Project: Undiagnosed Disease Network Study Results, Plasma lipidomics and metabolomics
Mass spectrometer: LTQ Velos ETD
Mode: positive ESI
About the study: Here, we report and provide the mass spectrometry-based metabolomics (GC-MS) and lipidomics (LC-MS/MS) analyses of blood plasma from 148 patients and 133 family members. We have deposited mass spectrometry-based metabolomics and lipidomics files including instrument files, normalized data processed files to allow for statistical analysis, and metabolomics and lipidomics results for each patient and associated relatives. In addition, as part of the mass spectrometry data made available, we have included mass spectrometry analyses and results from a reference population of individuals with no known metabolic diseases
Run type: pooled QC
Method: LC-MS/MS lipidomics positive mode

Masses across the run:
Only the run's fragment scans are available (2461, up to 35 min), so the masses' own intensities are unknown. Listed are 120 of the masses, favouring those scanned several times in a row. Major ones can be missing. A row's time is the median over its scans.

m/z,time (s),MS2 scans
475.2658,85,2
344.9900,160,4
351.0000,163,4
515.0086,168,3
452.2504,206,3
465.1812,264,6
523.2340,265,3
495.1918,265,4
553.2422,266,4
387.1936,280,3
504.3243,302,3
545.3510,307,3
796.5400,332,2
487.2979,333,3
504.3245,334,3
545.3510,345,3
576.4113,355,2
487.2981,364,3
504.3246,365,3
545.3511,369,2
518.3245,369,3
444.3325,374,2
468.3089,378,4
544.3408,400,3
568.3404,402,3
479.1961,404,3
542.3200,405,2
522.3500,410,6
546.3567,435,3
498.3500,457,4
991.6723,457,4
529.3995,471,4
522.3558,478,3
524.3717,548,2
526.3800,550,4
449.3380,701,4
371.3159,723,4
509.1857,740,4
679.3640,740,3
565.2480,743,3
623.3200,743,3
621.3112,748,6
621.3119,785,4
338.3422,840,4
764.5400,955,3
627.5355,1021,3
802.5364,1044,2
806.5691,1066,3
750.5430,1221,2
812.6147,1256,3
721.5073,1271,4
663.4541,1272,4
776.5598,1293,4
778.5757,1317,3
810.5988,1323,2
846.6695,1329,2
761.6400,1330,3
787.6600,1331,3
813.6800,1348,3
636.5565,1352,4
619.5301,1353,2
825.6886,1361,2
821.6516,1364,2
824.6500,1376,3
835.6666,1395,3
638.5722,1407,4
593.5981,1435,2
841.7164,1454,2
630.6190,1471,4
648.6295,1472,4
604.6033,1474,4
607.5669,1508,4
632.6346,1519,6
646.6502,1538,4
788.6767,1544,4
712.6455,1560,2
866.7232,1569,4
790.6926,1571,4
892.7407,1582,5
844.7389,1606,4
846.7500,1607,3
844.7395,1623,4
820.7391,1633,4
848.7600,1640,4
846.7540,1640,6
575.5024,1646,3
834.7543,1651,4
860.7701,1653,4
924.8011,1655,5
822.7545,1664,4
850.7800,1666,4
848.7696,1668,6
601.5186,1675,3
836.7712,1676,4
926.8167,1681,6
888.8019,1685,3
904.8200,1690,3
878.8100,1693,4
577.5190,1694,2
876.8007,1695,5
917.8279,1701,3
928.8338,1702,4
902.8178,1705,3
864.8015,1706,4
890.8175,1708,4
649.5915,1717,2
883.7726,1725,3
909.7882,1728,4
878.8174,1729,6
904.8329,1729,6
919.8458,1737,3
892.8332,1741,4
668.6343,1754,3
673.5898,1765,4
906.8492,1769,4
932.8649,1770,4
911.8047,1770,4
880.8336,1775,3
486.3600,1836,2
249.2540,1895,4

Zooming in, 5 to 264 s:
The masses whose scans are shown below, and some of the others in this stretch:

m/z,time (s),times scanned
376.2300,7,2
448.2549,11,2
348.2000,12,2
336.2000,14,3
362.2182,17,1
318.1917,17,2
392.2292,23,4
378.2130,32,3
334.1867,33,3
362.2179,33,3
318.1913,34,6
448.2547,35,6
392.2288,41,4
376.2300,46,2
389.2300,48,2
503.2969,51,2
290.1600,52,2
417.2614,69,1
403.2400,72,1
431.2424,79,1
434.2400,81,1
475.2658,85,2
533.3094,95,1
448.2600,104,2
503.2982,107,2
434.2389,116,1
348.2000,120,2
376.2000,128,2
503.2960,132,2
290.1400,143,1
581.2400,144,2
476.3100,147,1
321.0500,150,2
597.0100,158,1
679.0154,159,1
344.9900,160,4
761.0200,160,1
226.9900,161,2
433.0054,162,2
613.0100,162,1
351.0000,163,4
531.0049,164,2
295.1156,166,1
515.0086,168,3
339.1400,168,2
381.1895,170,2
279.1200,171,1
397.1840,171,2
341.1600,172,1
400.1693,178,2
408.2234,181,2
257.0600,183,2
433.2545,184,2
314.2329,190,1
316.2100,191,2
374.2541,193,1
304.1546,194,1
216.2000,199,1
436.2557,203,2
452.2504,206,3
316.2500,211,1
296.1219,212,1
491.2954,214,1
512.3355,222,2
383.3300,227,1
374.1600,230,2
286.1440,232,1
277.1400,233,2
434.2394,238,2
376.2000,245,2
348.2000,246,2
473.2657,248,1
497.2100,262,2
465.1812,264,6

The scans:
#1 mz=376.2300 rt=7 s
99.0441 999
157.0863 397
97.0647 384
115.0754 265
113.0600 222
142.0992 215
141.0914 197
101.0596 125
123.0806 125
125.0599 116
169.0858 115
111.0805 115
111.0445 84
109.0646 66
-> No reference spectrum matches. Formula candidates: C16H35NNaO7+, score 0.78. Top candidate: [M+Na]+ of C16H35NO7. Assuming C16H35NNaO7+: fragments: 169.0858 C9H13O3+, 157.0863 C8H13O3+, 141.0914 C8H13O2+, 125.0599 C7H9O2+, 123.0806 C8H11O+, 115.0754 C6H11O2+, 113.0600 C6H9O2+, 111.0805 C7H11O+, 111.0445 C6H7O2+, 109.0646 C7H9O+, 101.0596 C5H9O2+, 99.0441 C5H7O2+, 97.0647 C6H9O+.

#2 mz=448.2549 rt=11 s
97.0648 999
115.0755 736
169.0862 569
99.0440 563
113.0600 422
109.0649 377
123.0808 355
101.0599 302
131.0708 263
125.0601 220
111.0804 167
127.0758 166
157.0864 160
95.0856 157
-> Best ion formula, uncertain: C21H38NO9+.
Assigned peaks: 95.0856 = C7H11+ | 97.0648 = C6H9O+ | 99.0440 = C5H7O2+ | 101.0599 = C5H9O2+ | 109.0649 = C7H9O+ | 111.0804 = C7H11O+ | 113.0600 = C6H9O2+ | 115.0755 = C6H11O2+ | 123.0808 = C8H11O+ | 125.0601 = C7H9O2+ | 127.0758 = C7H11O2+ | 131.0708 = C6H11O3+ | 157.0864 = C8H13O3+ | 169.0862 = C9H13O3+

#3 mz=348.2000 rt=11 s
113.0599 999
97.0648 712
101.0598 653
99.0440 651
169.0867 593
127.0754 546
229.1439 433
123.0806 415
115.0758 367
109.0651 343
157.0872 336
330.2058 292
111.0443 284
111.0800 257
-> C16H30NO7+; most likely C16H26O7 as [M+NH4]+. No structure assigned.
Assigned peaks: 97.0648 = C6H9O+ | 99.0440 = C5H7O2+ | 101.0598 = C5H9O2+ | 109.0651 = C7H9O+ | 111.0443 = C6H7O2+ | 111.0800 = C7H11O+ | 113.0599 = C6H9O2+ | 115.0758 = C6H11O2+ | 123.0806 = C8H11O+ | 127.0754 = C7H11O2+ | 169.0867 = C9H13O3+ | 229.1439 = C12H21O4+

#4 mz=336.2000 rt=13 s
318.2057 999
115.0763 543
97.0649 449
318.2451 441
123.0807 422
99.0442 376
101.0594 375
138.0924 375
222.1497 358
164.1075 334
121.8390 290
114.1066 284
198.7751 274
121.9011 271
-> Best ion formula, uncertain: C15H30NO7+. This spectrum alone may not be enough to confirm it.
Assigned peaks: 97.0649 = C6H9O+ | 99.0442 = C5H7O2+ | 101.0594 = C5H9O2+ | 115.0763 = C6H11O2+ | 123.0807 = C8H11O+ | 164.1075 = C10H14NO+ | 222.1497 = C13H20NO2+

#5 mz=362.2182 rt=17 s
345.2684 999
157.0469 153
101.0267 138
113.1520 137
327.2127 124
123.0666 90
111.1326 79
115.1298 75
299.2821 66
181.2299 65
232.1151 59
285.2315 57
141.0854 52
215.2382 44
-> Composition C17H32NO7+; not identified further. A better scan would help confirm this. Some main peaks are unassigned, so the spectrum may be mixed.

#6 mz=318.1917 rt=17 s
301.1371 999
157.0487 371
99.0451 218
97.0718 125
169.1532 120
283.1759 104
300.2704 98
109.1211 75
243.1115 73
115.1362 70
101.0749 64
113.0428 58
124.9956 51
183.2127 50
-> Composition C15H28NO6+; not identified further. A better scan would help confirm this. Some main peaks are unassigned, so the spectrum may be mixed.

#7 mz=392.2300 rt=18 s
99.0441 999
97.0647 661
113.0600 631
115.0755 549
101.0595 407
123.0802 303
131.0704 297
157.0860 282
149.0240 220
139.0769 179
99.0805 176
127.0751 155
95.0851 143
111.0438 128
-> Best ion formula, uncertain: C18H34NO8+.
Assigned peaks: 95.0851 = C7H11+ | 97.0647 = C6H9O+ | 99.0441 = C5H7O2+ | 99.0805 = C6H11O+ | 101.0595 = C5H9O2+ | 111.0438 = C6H7O2+ | 113.0600 = C6H9O2+ | 115.0755 = C6H11O2+ | 123.0802 = C8H11O+ | 127.0751 = C7H11O2+ | 131.0704 = C6H11O3+ | 149.0240 = C8H5O3+ | 157.0860 = C8H13O3+

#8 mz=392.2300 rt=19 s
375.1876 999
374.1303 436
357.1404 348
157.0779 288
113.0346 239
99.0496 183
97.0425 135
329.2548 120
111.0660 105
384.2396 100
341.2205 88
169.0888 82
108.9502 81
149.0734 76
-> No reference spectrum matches. No formula scored well. Low-mass fragments fit 113.0346 C4H5N2O2+, 111.0660 C4H7N4+.

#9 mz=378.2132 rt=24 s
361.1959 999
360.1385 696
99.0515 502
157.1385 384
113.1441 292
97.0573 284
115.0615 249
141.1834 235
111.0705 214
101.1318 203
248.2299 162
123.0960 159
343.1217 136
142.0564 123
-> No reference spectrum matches. No formula scored well. Low-mass fragments fit 101.1318 C7H17+.

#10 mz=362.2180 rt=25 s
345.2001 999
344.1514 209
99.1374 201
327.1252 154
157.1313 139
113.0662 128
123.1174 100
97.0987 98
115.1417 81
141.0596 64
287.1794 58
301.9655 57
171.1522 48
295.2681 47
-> Composition C17H32NO7+; not identified further. A better scan would help confirm this. Some main peaks are unassigned, so the spectrum may be mixed.

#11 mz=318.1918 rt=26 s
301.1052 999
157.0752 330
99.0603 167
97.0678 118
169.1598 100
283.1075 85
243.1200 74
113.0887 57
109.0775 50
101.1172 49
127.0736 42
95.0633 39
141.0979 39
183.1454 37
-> Composition C15H28NO6+; not identified further. A better scan would help confirm this. Some main peaks are unassigned, so the spectrum may be mixed.

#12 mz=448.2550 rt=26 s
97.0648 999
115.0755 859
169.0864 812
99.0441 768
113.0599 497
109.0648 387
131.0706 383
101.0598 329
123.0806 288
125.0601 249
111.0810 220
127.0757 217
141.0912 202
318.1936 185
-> Best ion formula, uncertain: C21H38NO9+.
Assigned peaks: 97.0648 = C6H9O+ | 99.0441 = C5H7O2+ | 101.0598 = C5H9O2+ | 109.0648 = C7H9O+ | 111.0810 = C7H11O+ | 113.0599 = C6H9O2+ | 115.0755 = C6H11O2+ | 123.0806 = C8H11O+ | 125.0601 = C7H9O2+ | 127.0757 = C7H11O2+ | 131.0706 = C6H11O3+ | 141.0912 = C8H13O2+ | 169.0864 = C9H13O3+

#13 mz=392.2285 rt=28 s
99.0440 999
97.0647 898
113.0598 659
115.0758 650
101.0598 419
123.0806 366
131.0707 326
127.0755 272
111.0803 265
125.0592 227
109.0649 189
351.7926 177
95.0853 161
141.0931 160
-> Best ion formula, uncertain: C18H34NO8+.
Assigned peaks: 95.0853 = C7H11+ | 97.0647 = C6H9O+ | 99.0440 = C5H7O2+ | 101.0598 = C5H9O2+ | 109.0649 = C7H9O+ | 111.0803 = C7H11O+ | 113.0598 = C6H9O2+ | 115.0758 = C6H11O2+ | 123.0806 = C8H11O+ | 125.0592 = C7H9O2+ | 127.0755 = C7H11O2+ | 131.0707 = C6H11O3+

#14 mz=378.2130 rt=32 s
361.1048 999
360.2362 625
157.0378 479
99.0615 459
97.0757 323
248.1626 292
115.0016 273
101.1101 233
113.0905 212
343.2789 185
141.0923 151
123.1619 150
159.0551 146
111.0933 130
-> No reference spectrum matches. No formula scored well. Low-mass fragments fit 97.0757 C5H9N2+.

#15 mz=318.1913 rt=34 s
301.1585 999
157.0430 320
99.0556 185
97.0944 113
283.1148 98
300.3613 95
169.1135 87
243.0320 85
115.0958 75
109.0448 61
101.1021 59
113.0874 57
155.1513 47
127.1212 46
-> Composition C15H28NO6+; not identified further. A better scan would help confirm this. Some main peaks are unassigned, so the spectrum may be mixed.

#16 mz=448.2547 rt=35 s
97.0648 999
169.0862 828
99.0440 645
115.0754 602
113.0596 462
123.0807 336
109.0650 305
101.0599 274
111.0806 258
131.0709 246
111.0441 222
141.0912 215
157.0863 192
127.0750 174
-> Best ion formula, uncertain: C21H38NO9+.
Assigned peaks: 97.0648 = C6H9O+ | 99.0440 = C5H7O2+ | 101.0599 = C5H9O2+ | 109.0650 = C7H9O+ | 111.0441 = C6H7O2+ | 111.0806 = C7H11O+ | 113.0596 = C6H9O2+ | 115.0754 = C6H11O2+ | 123.0807 = C8H11O+ | 127.0750 = C7H11O2+ | 131.0709 = C6H11O3+ | 141.0912 = C8H13O2+ | 157.0863 = C8H13O3+ | 169.0862 = C9H13O3+

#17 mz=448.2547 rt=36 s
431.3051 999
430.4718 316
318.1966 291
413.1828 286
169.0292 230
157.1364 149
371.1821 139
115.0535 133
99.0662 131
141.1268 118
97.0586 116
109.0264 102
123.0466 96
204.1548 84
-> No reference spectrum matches. No formula scored well. Low-mass fragments fit 99.0662 C3H7N4+.

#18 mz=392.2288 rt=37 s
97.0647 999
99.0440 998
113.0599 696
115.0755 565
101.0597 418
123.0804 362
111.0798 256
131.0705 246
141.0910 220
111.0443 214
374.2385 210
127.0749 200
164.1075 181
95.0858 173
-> Best ion formula, uncertain: C18H34NO8+.
Assigned peaks: 95.0858 = C7H11+ | 97.0647 = C6H9O+ | 99.0440 = C5H7O2+ | 101.0597 = C5H9O2+ | 111.0443 = C6H7O2+ | 111.0798 = C7H11O+ | 113.0599 = C6H9O2+ | 115.0755 = C6H11O2+ | 123.0804 = C8H11O+ | 127.0749 = C7H11O2+ | 131.0705 = C6H11O3+ | 141.0910 = C8H13O2+ | 164.1075 = C10H14NO+

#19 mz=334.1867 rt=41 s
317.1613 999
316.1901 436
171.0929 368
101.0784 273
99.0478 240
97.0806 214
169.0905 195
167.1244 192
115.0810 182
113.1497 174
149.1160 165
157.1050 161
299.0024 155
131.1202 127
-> Best ion formula, uncertain: C15H28NO7+. A better scan would help confirm this. Some main peaks are unassigned, so the spectrum may be mixed.

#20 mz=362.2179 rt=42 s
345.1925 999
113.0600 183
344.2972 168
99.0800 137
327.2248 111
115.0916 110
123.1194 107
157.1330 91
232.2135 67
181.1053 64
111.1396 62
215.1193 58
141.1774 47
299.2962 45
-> C17H32NO7+; most likely C17H28O7 as [M+NH4]+. No structure assigned. A better scan would help confirm this.
Assigned peaks: 99.0800 = C6H11O+ | 113.0600 = C6H9O2+ | 345.1925 = C17H29O7+

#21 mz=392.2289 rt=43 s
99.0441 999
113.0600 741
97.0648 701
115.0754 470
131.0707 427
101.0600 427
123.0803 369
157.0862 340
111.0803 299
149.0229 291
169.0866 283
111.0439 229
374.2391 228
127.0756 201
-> Best ion formula, uncertain: C18H34NO8+.
Assigned peaks: 97.0648 = C6H9O+ | 99.0441 = C5H7O2+ | 101.0600 = C5H9O2+ | 111.0439 = C6H7O2+ | 111.0803 = C7H11O+ | 113.0600 = C6H9O2+ | 115.0754 = C6H11O2+ | 123.0803 = C8H11O+ | 127.0756 = C7H11O2+ | 131.0707 = C6H11O3+ | 149.0229 = C8H5O3+ | 157.0862 = C8H13O3+ | 169.0866 = C9H13O3+

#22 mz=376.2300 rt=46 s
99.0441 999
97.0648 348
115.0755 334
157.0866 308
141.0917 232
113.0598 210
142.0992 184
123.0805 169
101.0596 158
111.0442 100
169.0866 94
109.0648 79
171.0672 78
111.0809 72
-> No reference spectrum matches. Formula candidates: C16H35NNaO7+, score 0.76. Top candidate: [M+Na]+ of C16H35NO7. Assuming C16H35NNaO7+: assigned product ions: 169.0866 C9H13O3+, 157.0866 C8H13O3+, 141.0917 C8H13O2+, 123.0805 C8H11O+, 115.0755 C6H11O2+, 113.0598 C6H9O2+, 111.0809 C7H11O+, 111.0442 C6H7O2+, 109.0648 C7H9O+, 101.0596 C5H9O2+, 99.0441 C5H7O2+, 97.0648 C6H9O+.

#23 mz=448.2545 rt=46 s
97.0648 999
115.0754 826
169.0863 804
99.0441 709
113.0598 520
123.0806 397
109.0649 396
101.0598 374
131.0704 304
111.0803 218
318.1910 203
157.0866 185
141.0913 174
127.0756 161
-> Best ion formula, uncertain: C21H38NO9+.
Assigned peaks: 97.0648 = C6H9O+ | 99.0441 = C5H7O2+ | 101.0598 = C5H9O2+ | 109.0649 = C7H9O+ | 111.0803 = C7H11O+ | 113.0598 = C6H9O2+ | 115.0754 = C6H11O2+ | 123.0806 = C8H11O+ | 127.0756 = C7H11O2+ | 131.0704 = C6H11O3+ | 141.0913 = C8H13O2+ | 157.0866 = C8H13O3+ | 169.0863 = C9H13O3+ | 318.1910 = C15H28NO6+

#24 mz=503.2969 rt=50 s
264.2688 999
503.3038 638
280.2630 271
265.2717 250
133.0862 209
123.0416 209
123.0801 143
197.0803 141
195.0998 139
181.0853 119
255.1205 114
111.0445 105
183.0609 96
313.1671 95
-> Best ion formula, uncertain: C27H44NaO7+. A better scan would help confirm this.

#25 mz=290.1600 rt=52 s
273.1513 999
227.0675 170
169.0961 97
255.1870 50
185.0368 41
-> Composition C13H24NO6+; not identified further. A better scan would help confirm this. Some main peaks are unassigned, so the spectrum may be mixed.

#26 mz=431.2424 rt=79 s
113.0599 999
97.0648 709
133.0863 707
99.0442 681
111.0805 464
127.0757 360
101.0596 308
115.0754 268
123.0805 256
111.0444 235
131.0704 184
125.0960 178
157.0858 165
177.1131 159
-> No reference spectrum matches. Formula candidates: C25H35O6+, score 0.69. Assuming C25H35O6+: fragment formulas: 157.0858 C8H13O3+, 131.0704 C6H11O3+, 127.0757 C7H11O2+, 125.0960 C8H13O+, 123.0805 C8H11O+, 115.0754 C6H11O2+, 113.0599 C6H9O2+, 111.0805 C7H11O+, 111.0444 C6H7O2+, 101.0596 C5H9O2+, 99.0442 C5H7O2+, 97.0648 C6H9O+.

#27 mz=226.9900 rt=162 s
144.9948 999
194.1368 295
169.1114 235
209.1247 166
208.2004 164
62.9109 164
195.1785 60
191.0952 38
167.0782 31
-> Reads as inorganic or metal-containing ion. A better scan would help confirm this.

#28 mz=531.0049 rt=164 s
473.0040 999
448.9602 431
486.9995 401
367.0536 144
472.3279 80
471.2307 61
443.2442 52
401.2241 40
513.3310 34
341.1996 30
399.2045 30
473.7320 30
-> Reads as inorganic or metal-containing ion. A better scan would help confirm this.

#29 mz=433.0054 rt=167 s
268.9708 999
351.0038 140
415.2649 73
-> Likely salt cluster ion: C10H15O10Na6+. A better scan would help confirm this.

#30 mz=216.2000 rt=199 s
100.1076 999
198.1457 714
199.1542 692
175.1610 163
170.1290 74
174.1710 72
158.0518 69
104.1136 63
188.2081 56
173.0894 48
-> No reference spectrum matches. No formula scored well.

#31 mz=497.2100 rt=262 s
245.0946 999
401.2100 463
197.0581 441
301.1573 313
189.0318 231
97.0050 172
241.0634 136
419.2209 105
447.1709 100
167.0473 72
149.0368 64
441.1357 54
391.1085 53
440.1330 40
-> Best ion formula, uncertain: C21H39O9P2+.
Assigned peaks: 97.0050 = CH6O3P+ | 149.0368 = C5H10O3P+ | 167.0473 = C5H12O4P+ | 189.0318 = C7H10O4P+ | 197.0581 = C6H14O5P+ | 241.0634 = C11H14O4P+ | 245.0946 = C11H18O4P+ | 301.1573 = C15H26O4P+ | 401.2100 = C20H34O6P+ | 447.1709 = C20H33O7P2+

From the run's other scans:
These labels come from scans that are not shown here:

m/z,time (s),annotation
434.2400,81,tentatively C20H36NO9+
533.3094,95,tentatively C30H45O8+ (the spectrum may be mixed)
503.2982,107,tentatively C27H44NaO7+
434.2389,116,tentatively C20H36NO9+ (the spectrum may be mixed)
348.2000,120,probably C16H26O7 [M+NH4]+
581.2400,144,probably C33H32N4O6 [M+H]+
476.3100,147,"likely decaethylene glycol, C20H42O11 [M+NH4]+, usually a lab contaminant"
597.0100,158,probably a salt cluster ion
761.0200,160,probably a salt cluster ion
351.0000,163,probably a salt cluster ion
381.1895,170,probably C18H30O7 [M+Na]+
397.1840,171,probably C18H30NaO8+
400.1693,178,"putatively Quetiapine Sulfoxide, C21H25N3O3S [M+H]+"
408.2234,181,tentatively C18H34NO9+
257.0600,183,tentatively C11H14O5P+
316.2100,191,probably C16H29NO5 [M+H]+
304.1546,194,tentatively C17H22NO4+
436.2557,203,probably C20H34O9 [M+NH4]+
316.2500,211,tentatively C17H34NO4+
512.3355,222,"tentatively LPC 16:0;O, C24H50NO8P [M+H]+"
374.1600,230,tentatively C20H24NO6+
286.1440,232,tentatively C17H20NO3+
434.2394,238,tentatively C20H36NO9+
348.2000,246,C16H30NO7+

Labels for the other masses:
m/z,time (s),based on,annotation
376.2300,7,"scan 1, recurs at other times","unknown (perhaps background, or a peak's tail)"
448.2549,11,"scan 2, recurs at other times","tentatively C21H38NO9+ (perhaps background, or a peak's tail)"
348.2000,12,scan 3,probably C16H26O7 [M+NH4]+
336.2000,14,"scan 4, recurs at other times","tentatively C15H30NO7+ (perhaps background, or a peak's tail)"
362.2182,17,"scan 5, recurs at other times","probably C17H32NO7+ (the spectrum may be mixed) (perhaps background, or a peak's tail)"
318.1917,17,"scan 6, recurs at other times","probably C15H28NO6+ (the spectrum may be mixed) (perhaps background, or a peak's tail)"
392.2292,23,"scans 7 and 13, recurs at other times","tentatively C18H34NO8+ (perhaps background, or a peak's tail)"
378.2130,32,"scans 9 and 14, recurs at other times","unknown (perhaps background, or a peak's tail)"
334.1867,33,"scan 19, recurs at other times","tentatively C15H28NO7+ (the spectrum may be mixed) (perhaps background, or a peak's tail)"
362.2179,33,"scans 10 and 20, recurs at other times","probably C17H28O7 [M+NH4]+ (perhaps background, or a peak's tail)"
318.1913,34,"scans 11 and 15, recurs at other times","probably C15H28NO6+ (the spectrum may be mixed) (perhaps background, or a peak's tail)"
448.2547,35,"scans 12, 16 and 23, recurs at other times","tentatively C21H38NO9+ (perhaps background, or a peak's tail)"
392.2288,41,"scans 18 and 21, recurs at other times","tentatively C18H34NO8+ (perhaps background, or a peak's tail)"
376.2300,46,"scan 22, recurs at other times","unknown (perhaps background, or a peak's tail)"
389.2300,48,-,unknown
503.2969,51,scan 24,tentatively C27H44NaO7+
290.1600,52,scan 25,probably C13H24NO6+ (the spectrum may be mixed)
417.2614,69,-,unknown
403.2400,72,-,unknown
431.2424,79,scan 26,unknown
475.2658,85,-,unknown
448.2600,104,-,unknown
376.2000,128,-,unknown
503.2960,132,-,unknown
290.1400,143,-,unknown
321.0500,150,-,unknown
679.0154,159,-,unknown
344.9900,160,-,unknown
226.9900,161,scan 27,probably an inorganic or metal-containing ion
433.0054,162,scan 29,probably a salt cluster ion
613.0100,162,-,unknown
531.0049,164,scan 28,probably an inorganic or metal-containing ion
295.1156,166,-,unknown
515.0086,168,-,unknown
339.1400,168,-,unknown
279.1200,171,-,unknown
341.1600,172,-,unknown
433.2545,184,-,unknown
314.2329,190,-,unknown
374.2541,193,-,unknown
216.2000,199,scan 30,unknown
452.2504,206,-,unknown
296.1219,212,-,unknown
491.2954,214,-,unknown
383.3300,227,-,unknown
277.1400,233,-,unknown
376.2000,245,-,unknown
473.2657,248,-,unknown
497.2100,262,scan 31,tentatively C21H39O9P2+
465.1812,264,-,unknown